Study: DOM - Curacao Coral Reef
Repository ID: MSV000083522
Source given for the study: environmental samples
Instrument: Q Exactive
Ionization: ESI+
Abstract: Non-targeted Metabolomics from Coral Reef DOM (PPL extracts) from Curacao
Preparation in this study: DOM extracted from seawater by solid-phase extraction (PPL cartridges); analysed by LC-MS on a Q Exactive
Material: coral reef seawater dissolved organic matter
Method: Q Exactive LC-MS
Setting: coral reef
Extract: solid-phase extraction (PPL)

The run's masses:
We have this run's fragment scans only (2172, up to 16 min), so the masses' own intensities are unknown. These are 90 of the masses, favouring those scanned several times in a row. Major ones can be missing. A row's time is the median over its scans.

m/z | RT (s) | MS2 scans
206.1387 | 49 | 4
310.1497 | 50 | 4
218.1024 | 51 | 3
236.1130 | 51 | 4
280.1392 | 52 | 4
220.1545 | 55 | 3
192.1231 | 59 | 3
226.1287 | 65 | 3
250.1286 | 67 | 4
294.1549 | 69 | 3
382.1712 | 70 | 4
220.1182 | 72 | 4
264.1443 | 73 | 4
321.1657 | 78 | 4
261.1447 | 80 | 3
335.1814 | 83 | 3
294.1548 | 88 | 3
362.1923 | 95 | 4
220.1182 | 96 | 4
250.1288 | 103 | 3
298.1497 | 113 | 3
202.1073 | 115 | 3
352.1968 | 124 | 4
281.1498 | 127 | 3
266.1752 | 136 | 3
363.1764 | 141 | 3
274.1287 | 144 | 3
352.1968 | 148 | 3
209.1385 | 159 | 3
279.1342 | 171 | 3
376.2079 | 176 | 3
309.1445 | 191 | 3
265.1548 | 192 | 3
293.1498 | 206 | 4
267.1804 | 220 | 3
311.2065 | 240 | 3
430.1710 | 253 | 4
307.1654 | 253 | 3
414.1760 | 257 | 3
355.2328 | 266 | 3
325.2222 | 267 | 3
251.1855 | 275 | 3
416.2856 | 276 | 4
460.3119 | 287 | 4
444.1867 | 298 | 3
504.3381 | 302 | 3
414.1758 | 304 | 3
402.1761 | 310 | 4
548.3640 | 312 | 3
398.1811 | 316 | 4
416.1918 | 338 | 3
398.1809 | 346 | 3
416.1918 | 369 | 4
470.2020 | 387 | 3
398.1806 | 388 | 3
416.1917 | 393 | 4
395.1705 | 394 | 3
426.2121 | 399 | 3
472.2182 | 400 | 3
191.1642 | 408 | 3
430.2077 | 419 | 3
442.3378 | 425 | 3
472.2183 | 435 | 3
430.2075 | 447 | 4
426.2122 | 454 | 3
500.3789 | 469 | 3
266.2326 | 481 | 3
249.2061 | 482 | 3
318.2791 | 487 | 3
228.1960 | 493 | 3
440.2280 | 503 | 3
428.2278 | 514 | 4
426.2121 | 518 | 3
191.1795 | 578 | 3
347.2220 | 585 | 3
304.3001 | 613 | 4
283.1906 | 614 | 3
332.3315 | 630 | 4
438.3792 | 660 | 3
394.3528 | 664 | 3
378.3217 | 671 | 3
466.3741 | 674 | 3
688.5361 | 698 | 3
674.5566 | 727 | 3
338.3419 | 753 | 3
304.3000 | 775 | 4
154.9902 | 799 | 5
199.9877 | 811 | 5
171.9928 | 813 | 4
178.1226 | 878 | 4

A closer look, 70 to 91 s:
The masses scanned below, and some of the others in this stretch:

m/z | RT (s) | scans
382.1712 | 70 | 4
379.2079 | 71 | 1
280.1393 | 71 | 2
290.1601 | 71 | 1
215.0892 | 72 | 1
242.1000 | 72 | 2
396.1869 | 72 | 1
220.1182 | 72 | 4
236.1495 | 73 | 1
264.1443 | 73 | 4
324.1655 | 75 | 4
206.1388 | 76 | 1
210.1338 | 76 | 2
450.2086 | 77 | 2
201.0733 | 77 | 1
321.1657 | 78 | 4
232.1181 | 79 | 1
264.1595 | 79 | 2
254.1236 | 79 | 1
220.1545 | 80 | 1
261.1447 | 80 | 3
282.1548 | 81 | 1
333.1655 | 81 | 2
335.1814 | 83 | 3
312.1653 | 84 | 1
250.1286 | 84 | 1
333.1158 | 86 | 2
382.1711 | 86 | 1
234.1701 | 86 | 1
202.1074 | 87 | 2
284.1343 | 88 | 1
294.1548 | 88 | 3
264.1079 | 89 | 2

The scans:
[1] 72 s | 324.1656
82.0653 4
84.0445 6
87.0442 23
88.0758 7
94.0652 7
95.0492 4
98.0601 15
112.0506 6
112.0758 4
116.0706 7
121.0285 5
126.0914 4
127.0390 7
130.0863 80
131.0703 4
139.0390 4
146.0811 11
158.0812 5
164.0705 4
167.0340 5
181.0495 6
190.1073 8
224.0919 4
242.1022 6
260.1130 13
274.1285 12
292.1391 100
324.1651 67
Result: C13H26NO8+; most likely C13H25NO8 as [M+H]+. No structure assigned. Likely class: Organooxygen compounds.
Annotated peaks: 82.0653 C5H8N+ | 84.0445 C4H6NO+ | 87.0442 C4H7O2+ | 88.0758 C4H10NO+ | 94.0652 C6H8N+ | 95.0492 C6H7O+ | 98.0601 C5H8NO+ | 112.0758 C6H10NO+ | 116.0706 C5H10NO2+ | 121.0285 C7H5O2+ | 127.0390 C6H7O3+ | 130.0863 C6H12NO2+ | 131.0703 C6H11O3+ | 139.0390 C7H7O3+ | 146.0811 C6H12NO3+ | 158.0812 C7H12NO3+ | 164.0705 C9H10NO2+ | 167.0340 C8H7O4+ | 190.1073 C8H16NO4+ | 224.0919 C11H14NO4+ | 242.1022 C11H16NO5+ | 260.1130 C11H18NO6+ | 274.1285 C12H20NO6+ | 292.1391 C12H22NO7+ loss of CH4O | 324.1651 C13H26NO8+ (precursor)

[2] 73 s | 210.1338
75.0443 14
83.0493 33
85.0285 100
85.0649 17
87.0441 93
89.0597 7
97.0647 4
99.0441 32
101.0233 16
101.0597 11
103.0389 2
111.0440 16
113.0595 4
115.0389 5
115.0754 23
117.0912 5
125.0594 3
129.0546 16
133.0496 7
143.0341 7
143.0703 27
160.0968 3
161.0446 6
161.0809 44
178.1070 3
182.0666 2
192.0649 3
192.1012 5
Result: Ion formula C8H20NO5+; adduct and structure open. Likely class: Organooxygen compounds.
Annotated peaks: 75.0443 C3H7O2+ | 83.0493 C5H7O+ | 85.0285 C4H5O2+ | 85.0649 C5H9O+ | 87.0441 C4H7O2+ | 89.0597 C4H9O2+ | 99.0441 C5H7O2+ | 101.0233 C4H5O3+ | 101.0597 C5H9O2+ | 111.0440 C6H7O2+ | 115.0389 C5H7O3+ | 115.0754 C6H11O2+ | 117.0912 C6H13O2+ loss of C2H7NO3 | 129.0546 C6H9O3+ | 133.0496 C5H9O4+ | 143.0703 C7H11O3+ | 161.0809 C7H13O4+

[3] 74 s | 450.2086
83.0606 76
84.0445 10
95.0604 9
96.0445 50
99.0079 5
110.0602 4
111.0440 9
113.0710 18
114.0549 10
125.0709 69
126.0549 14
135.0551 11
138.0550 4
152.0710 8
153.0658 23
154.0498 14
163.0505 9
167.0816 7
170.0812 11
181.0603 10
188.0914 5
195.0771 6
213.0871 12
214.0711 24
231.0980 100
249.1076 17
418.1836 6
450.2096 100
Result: Candidate ion formulas, none certain: C18H32N3O10+, score 0.70. Top candidate: [M+H]+ of C18H31N3O10. Under C18H32N3O10+: assigned ions: 249.1076 C9H17N2O6+, 231.0980 C9H15N2O5+, 214.0711 C9H12NO5+, 213.0871 C9H13N2O4+, 195.0771 C9H11N2O3+, 188.0914 C8H14NO4+, 181.0603 C8H9N2O3+, 170.0812 C8H12NO3+, 167.0816 C8H11N2O2+, 163.0505 C8H7N2O2+, 154.0498 C7H8NO3+, 153.0658 C7H9N2O2+, 152.0710 C8H10NO2+, 138.0550 C7H8NO2+, 135.0551 C7H7N2O+, 126.0549 C6H8NO2+, 125.0709 C6H9N2O+, 114.0549 C5H8NO2+, 113.0710 C5H9N2O+, 111.0440 C6H7O2+, 110.0602 C6H8NO+, 99.0079 C4H3O3+, 96.0445 C5H6NO+, 95.0604 C5H7N2+, 84.0445 C4H6NO+, 83.0606 C4H7N2+.

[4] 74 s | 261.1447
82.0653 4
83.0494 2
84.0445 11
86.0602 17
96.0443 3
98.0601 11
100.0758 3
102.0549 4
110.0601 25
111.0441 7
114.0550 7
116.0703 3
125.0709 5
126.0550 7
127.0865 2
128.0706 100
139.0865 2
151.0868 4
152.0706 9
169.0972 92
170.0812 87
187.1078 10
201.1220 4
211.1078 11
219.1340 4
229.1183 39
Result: C11H21N2O5+; most likely C11H20N2O5 as [M+H]+. No structure assigned.
Annotated peaks: 84.0445 C4H6NO+ | 86.0602 C4H8NO+ | 98.0601 C5H8NO+ | 110.0601 C6H8NO+ | 111.0441 C6H7O2+ | 114.0550 C5H8NO2+ | 125.0709 C6H9N2O+ | 126.0550 C6H8NO2+ | 128.0706 C6H10NO2+ | 151.0868 C8H11N2O+ | 152.0706 C8H10NO2+ | 169.0972 C8H13N2O2+ loss of C3H8O3 | 170.0812 C8H12NO3+ loss of C3H9NO2 | 187.1078 C8H15N2O3+ loss of C3H6O2 | 211.1078 C10H15N2O3+ | 219.1340 C9H19N2O4+ loss of C2H2O | 229.1183 C10H17N2O4+ loss of CH4O

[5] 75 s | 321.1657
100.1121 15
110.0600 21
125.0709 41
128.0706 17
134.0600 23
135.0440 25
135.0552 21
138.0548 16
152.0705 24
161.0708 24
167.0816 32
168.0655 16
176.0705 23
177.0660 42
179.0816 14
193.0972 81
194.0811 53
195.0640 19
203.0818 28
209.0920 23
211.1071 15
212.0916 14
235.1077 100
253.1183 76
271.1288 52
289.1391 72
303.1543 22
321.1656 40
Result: C13H25N2O7+; most likely C13H24N2O7 as [M+H]+. No structure assigned.
Annotated peaks: 100.1121 C6H14N+ | 110.0600 C6H8NO+ | 125.0709 C6H9N2O+ | 128.0706 C6H10NO2+ | 134.0600 C8H8NO+ | 135.0440 C8H7O2+ | 135.0552 C7H7N2O+ | 138.0548 C7H8NO2+ | 152.0705 C8H10NO2+ | 161.0708 C9H9N2O+ | 167.0816 C8H11N2O2+ | 168.0655 C8H10NO3+ | 176.0705 C10H10NO2+ | 193.0972 C10H13N2O2+ | 194.0811 C10H12NO3+ | 203.0818 C11H11N2O2+ | 209.0920 C10H13N2O3+ | 211.1071 C10H15N2O3+ | 212.0916 C10H14NO4+ | 235.1077 C12H15N2O3+ | 253.1183 C12H17N2O4+ | 271.1288 C12H19N2O5+ | 289.1391 C12H21N2O6+ loss of CH4O | 303.1543 C13H23N2O6+ loss of H2O | 321.1656 C13H25N2O7+ (precursor)

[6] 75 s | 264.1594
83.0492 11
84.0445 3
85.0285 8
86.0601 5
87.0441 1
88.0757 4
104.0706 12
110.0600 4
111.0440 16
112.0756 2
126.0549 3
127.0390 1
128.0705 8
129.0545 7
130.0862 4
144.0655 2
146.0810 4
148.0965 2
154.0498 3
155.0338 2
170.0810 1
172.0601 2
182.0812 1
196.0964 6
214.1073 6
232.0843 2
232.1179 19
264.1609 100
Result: Ion formula C15H22NO3+; adduct and structure open.
Annotated peaks: 83.0492 C5H7O+ | 84.0445 C4H6NO+ | 85.0285 C4H5O2+ | 86.0601 C4H8NO+ | 87.0441 C4H7O2+ | 88.0757 C4H10NO+ | 104.0706 C4H10NO2+ | 110.0600 C6H8NO+ | 111.0440 C6H7O2+ | 112.0756 C6H10NO+ | 126.0549 C6H8NO2+ | 127.0390 C6H7O3+ | 128.0705 C6H10NO2+ | 129.0545 C6H9O3+ | 130.0862 C6H12NO2+ | 144.0655 C6H10NO3+ | 146.0810 C6H12NO3+ | 148.0965 C6H14NO3+ | 154.0498 C7H8NO3+ | 170.0810 C8H12NO3+ loss of C7H10 | 182.0812 C9H12NO3+ loss of C6H10 | 196.0964 C10H14NO3+ loss of C5H8 | 264.1609 C15H22NO3+ (precursor)

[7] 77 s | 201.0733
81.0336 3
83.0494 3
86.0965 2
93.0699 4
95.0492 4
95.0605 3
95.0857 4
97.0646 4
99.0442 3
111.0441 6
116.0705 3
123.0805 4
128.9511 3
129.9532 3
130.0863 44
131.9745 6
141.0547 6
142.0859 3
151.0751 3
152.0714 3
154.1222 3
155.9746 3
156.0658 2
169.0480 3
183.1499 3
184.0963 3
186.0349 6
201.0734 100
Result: Tentative composition C7H14NaO5+. This spectrum alone may not be enough to confirm it.

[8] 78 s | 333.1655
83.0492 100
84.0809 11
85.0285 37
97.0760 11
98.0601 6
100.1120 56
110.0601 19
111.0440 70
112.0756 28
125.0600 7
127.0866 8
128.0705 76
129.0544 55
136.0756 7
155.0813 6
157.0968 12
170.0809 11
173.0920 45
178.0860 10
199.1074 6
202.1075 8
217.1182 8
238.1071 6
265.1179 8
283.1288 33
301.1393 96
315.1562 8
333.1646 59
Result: C14H25N2O7+; most likely C14H24N2O7 as [M+H]+. No structure assigned.
Annotated peaks: 83.0492 C5H7O+ | 84.0809 C5H10N+ | 85.0285 C4H5O2+ | 97.0760 C5H9N2+ | 98.0601 C5H8NO+ | 100.1120 C6H14N+ | 110.0601 C6H8NO+ | 111.0440 C6H7O2+ | 112.0756 C6H10NO+ | 125.0600 C7H9O2+ | 127.0866 C6H11N2O+ | 128.0705 C6H10NO2+ | 129.0544 C6H9O3+ | 136.0756 C8H10NO+ | 155.0813 C7H11N2O2+ | 157.0968 C7H13N2O2+ | 170.0809 C8H12NO3+ | 173.0920 C7H13N2O3+ | 178.0860 C10H12NO2+ | 199.1074 C9H15N2O3+ | 202.1075 C9H16NO4+ | 217.1182 C9H17N2O4+ | 238.1071 C12H16NO4+ | 265.1179 C13H17N2O4+ | 283.1288 C13H19N2O5+ | 301.1393 C13H21N2O6+ loss of CH4O | 333.1646 C14H25N2O7+ (precursor)

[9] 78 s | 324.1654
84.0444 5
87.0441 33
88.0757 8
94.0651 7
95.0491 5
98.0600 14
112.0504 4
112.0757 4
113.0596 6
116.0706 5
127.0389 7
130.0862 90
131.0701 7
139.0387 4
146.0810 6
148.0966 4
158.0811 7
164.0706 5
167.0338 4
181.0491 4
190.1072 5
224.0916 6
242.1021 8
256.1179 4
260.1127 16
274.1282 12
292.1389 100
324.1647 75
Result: Ion formula C13H26NO8+; adduct and structure open. Likely class: Organooxygen compounds.
Annotated peaks: 84.0444 C4H6NO+ | 87.0441 C4H7O2+ | 88.0757 C4H10NO+ | 94.0651 C6H8N+ | 95.0491 C6H7O+ | 98.0600 C5H8NO+ | 112.0757 C6H10NO+ | 113.0596 C6H9O2+ | 116.0706 C5H10NO2+ | 127.0389 C6H7O3+ | 130.0862 C6H12NO2+ | 131.0701 C6H11O3+ | 139.0387 C7H7O3+ | 146.0810 C6H12NO3+ | 148.0966 C6H14NO3+ | 158.0811 C7H12NO3+ | 164.0706 C9H10NO2+ | 190.1072 C8H16NO4+ | 224.0916 C11H14NO4+ | 242.1021 C11H16NO5+ | 256.1179 C12H18NO5+ | 260.1127 C11H18NO6+ | 274.1282 C12H20NO6+ | 292.1389 C12H22NO7+ loss of CH4O | 324.1647 C13H26NO8+ (precursor)

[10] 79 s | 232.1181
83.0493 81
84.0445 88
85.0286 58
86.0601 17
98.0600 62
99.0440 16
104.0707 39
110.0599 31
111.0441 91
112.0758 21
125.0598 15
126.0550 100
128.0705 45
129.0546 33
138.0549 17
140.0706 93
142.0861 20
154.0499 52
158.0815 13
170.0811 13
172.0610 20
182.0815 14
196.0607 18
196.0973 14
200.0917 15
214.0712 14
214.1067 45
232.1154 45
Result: Ion formula C10H18NO5+; adduct and structure open.
Annotated peaks: 83.0493 C5H7O+ | 84.0445 C4H6NO+ | 85.0286 C4H5O2+ | 86.0601 C4H8NO+ | 98.0600 C5H8NO+ | 99.0440 C5H7O2+ | 104.0707 C4H10NO2+ | 110.0599 C6H8NO+ | 111.0441 C6H7O2+ | 112.0758 C6H10NO+ | 125.0598 C7H9O2+ | 126.0550 C6H8NO2+ | 128.0705 C6H10NO2+ | 129.0546 C6H9O3+ | 138.0549 C7H8NO2+ | 140.0706 C7H10NO2+ loss of C3H8O3 | 142.0861 C7H12NO2+ loss of C3H6O3 | 154.0499 C7H8NO3+ | 158.0815 C7H12NO3+ loss of C3H6O2 | 170.0811 C8H12NO3+ loss of C2H6O2 | 172.0610 C7H10NO4+ loss of C3H8O | 182.0815 C9H12NO3+ | 196.0973 C10H14NO3+ loss of 2 H2O | 200.0917 C9H14NO4+ loss of CH4O | 214.1067 C10H16NO4+ loss of H2O | 232.1154 C10H18NO5+ (precursor)

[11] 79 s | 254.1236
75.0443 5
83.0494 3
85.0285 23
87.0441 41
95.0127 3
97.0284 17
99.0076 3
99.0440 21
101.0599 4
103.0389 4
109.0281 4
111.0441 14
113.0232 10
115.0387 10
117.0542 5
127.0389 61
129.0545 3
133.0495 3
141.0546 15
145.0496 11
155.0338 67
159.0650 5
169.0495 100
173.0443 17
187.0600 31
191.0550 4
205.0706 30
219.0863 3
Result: C9H20NO7+; most likely C9H16O7 as [M+NH4]+. No structure assigned.
Annotated peaks: 75.0443 C3H7O2+ | 85.0285 C4H5O2+ | 87.0441 C4H7O2+ | 97.0284 C5H5O2+ | 99.0440 C5H7O2+ | 101.0599 C5H9O2+ | 111.0441 C6H7O2+ | 113.0232 C5H5O3+ | 115.0387 C5H7O3+ | 117.0542 C5H9O3+ | 127.0389 C6H7O3+ | 141.0546 C7H9O3+ | 145.0496 C6H9O4+ | 155.0338 C7H7O4+ | 159.0650 C7H11O4+ | 169.0495 C8H9O4+ | 173.0443 C7H9O5+ | 187.0600 C8H11O5+ | 205.0706 C8H13O6+

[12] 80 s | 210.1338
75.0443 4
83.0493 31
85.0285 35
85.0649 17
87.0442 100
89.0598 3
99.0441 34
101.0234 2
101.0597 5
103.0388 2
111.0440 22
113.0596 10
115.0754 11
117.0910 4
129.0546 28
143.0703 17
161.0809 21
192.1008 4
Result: Ion formula C8H20NO5+; adduct and structure open. Likely class: Organooxygen compounds.
Annotated peaks: 83.0493 C5H7O+ | 85.0285 C4H5O2+ | 85.0649 C5H9O+ | 87.0442 C4H7O2+ | 99.0441 C5H7O2+ | 101.0597 C5H9O2+ | 111.0440 C6H7O2+ | 113.0596 C6H9O2+ | 115.0754 C6H11O2+ | 117.0910 C6H13O2+ loss of C2H7NO3 | 129.0546 C6H9O3+ | 143.0703 C7H11O3+ | 161.0809 C7H13O4+

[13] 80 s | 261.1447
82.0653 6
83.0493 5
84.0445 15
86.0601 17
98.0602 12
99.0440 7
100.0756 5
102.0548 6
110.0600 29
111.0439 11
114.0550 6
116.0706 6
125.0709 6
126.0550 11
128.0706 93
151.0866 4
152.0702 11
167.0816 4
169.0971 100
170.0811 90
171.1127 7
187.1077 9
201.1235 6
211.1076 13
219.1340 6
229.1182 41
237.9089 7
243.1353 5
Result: C11H21N2O5+; most likely C11H20N2O5 as [M+H]+. No structure assigned.
Annotated peaks: 82.0653 C5H8N+ | 83.0493 C5H7O+ | 84.0445 C4H6NO+ | 86.0601 C4H8NO+ | 98.0602 C5H8NO+ | 99.0440 C5H7O2+ | 100.0756 C5H10NO+ | 102.0548 C4H8NO2+ | 110.0600 C6H8NO+ | 111.0439 C6H7O2+ | 114.0550 C5H8NO2+ | 116.0706 C5H10NO2+ | 125.0709 C6H9N2O+ | 126.0550 C6H8NO2+ | 128.0706 C6H10NO2+ | 152.0702 C8H10NO2+ | 169.0971 C8H13N2O2+ loss of C3H8O3 | 170.0811 C8H12NO3+ loss of C3H9NO2 | 171.1127 C8H15N2O2+ loss of C3H6O3 | 187.1077 C8H15N2O3+ loss of C3H6O2 | 201.1235 C9H17N2O3+ loss of C2H4O2 | 211.1076 C10H15N2O3+ | 219.1340 C9H19N2O4+ loss of C2H2O | 229.1182 C10H17N2O4+ loss of CH4O

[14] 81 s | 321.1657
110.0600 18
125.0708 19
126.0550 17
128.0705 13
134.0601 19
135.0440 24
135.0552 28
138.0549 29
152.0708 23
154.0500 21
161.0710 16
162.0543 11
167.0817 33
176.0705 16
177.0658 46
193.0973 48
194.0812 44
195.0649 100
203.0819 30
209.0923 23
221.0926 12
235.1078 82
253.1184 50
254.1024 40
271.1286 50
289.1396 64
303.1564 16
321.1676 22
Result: C13H25N2O7+; most likely C13H24N2O7 as [M+H]+. No structure assigned.
Annotated peaks: 110.0600 C6H8NO+ | 125.0708 C6H9N2O+ | 126.0550 C6H8NO2+ | 128.0705 C6H10NO2+ | 134.0601 C8H8NO+ | 135.0440 C8H7O2+ | 135.0552 C7H7N2O+ | 138.0549 C7H8NO2+ | 152.0708 C8H10NO2+ | 154.0500 C7H8NO3+ | 161.0710 C9H9N2O+ | 162.0543 C9H8NO2+ | 167.0817 C8H11N2O2+ | 176.0705 C10H10NO2+ | 193.0973 C10H13N2O2+ | 194.0812 C10H12NO3+ | 195.0649 C10H11O4+ | 203.0819 C11H11N2O2+ | 209.0923 C10H13N2O3+ | 221.0926 C11H13N2O3+ | 235.1078 C12H15N2O3+ | 253.1184 C12H17N2O4+ | 254.1024 C12H16NO5+ | 271.1286 C12H19N2O5+ | 289.1396 C12H21N2O6+ loss of CH4O | 321.1676 C13H25N2O7+ (precursor)

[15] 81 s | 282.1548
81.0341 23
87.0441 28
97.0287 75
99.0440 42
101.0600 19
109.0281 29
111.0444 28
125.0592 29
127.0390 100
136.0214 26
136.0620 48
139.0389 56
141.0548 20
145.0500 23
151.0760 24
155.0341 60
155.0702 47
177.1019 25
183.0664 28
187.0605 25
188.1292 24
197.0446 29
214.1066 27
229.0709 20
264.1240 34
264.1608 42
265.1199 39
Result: Ion formula C11H24NO7+; adduct and structure open. Another ion of the same compound would help confirm this.
Annotated peaks: 81.0341 C5H5O+ | 87.0441 C4H7O2+ | 97.0287 C5H5O2+ | 99.0440 C5H7O2+ | 101.0600 C5H9O2+ | 109.0281 C6H5O2+ | 111.0444 C6H7O2+ | 125.0592 C7H9O2+ | 127.0390 C6H7O3+ | 139.0389 C7H7O3+ | 141.0548 C7H9O3+ | 145.0500 C6H9O4+ | 151.0760 C9H11O2+ | 155.0341 C7H7O4+ | 155.0702 C8H11O3+ | 187.0605 C8H11O5+ | 214.1066 C10H16NO4+

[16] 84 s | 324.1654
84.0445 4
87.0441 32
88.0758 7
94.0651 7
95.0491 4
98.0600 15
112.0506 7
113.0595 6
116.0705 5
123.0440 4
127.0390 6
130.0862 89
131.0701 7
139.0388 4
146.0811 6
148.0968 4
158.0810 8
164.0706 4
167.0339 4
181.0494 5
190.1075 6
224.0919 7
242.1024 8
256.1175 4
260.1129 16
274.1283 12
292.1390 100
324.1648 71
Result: C13H26NO8+; most likely C13H25NO8 as [M+H]+. No structure assigned. Likely class: Organooxygen compounds.
Annotated peaks: 87.0441 C4H7O2+ | 88.0758 C4H10NO+ | 94.0651 C6H8N+ | 95.0491 C6H7O+ | 98.0600 C5H8NO+ | 113.0595 C6H9O2+ | 116.0705 C5H10NO2+ | 127.0390 C6H7O3+ | 130.0862 C6H12NO2+ | 131.0701 C6H11O3+ | 139.0388 C7H7O3+ | 146.0811 C6H12NO3+ | 158.0810 C7H12NO3+ | 164.0706 C9H10NO2+ | 190.1075 C8H16NO4+ | 224.0919 C11H14NO4+ | 242.1024 C11H16NO5+ | 260.1129 C11H18NO6+ | 274.1283 C12H20NO6+ | 292.1390 C12H22NO7+ loss of CH4O | 324.1648 C13H26NO8+ (precursor)

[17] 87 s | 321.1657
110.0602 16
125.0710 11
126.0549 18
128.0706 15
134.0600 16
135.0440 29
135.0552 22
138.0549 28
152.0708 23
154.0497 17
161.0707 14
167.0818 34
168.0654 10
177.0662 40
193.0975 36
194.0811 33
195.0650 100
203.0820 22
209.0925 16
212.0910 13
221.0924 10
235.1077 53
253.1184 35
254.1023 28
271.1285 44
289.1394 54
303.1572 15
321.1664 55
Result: C13H25N2O7+; most likely C13H24N2O7 as [M+H]+. No structure assigned.
Annotated peaks: 110.0602 C6H8NO+ | 125.0710 C6H9N2O+ | 126.0549 C6H8NO2+ | 128.0706 C6H10NO2+ | 134.0600 C8H8NO+ | 135.0440 C8H7O2+ | 135.0552 C7H7N2O+ | 138.0549 C7H8NO2+ | 152.0708 C8H10NO2+ | 154.0497 C7H8NO3+ | 161.0707 C9H9N2O+ | 167.0818 C8H11N2O2+ | 168.0654 C8H10NO3+ | 193.0975 C10H13N2O2+ | 194.0811 C10H12NO3+ | 195.0650 C10H11O4+ | 203.0820 C11H11N2O2+ | 209.0925 C10H13N2O3+ | 212.0910 C10H14NO4+ | 221.0924 C11H13N2O3+ | 235.1077 C12H15N2O3+ | 253.1184 C12H17N2O4+ | 254.1023 C12H16NO5+ | 271.1285 C12H19N2O5+ | 289.1394 C12H21N2O6+ loss of CH4O | 321.1664 C13H25N2O7+ (precursor)

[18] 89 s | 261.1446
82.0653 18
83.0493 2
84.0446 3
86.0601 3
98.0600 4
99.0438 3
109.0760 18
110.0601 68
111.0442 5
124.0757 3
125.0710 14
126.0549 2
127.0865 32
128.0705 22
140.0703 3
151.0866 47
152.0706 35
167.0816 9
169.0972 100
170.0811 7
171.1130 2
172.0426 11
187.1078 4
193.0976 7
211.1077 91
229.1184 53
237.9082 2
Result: C11H21N2O5+; most likely C11H20N2O5 as [M+H]+. No structure assigned. Likely class: Organooxygen compounds.
Annotated peaks: 82.0653 C5H8N+ | 109.0760 C6H9N2+ | 110.0601 C6H8NO+ | 111.0442 C6H7O2+ | 125.0710 C6H9N2O+ | 127.0865 C6H11N2O+ | 128.0705 C6H10NO2+ | 151.0866 C8H11N2O+ | 152.0706 C8H10NO2+ | 167.0816 C8H11N2O2+ | 169.0972 C8H13N2O2+ loss of C3H8O3 | 170.0811 C8H12NO3+ loss of C3H9NO2 | 193.0976 C10H13N2O2+ | 211.1077 C10H15N2O3+ | 229.1184 C10H17N2O4+ loss of CH4O

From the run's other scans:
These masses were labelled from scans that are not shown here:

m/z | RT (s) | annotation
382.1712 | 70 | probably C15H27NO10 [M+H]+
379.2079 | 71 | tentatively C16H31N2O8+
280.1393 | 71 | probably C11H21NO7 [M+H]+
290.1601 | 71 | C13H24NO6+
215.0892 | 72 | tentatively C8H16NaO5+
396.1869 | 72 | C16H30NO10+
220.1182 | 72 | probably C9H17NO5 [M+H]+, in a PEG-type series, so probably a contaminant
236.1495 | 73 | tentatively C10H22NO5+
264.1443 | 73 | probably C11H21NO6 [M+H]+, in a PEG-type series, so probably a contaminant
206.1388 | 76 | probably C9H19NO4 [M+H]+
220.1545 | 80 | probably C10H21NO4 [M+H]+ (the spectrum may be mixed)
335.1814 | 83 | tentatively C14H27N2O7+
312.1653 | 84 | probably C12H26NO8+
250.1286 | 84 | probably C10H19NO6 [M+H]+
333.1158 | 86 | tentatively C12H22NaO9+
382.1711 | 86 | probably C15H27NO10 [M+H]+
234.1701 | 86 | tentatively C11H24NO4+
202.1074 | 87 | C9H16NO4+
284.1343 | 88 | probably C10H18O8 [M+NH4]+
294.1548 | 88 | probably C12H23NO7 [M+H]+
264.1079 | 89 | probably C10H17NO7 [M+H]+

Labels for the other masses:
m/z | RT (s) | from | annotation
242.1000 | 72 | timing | probably [M+Na]+ of the molecule that gives 220.1182 (C9H17NO5), in a PEG-type series, so probably a contaminant
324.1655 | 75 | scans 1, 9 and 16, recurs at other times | probably C13H25NO8 [M+H]+ (perhaps background, or a peak's tail)
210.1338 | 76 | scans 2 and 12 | C8H20NO5+
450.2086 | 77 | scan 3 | unknown
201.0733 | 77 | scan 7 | tentatively C7H14NaO5+
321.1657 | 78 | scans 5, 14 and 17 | probably C13H24N2O7 [M+H]+
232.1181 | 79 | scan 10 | C10H18NO5+
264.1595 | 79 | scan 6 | C15H22NO3+
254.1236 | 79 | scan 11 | probably C9H16O7 [M+NH4]+
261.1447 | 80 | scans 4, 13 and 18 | probably C11H20N2O5 [M+H]+
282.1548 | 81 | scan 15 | probably C11H24NO7+
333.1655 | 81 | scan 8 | probably C14H24N2O7 [M+H]+

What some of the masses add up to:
- At 72 s, 2 masses probably come from one molecule, C9H17NO5, in a PEG-type series, so probably a contaminant: 220.1182 [M+H]+ and 242.1000 [M+Na]+.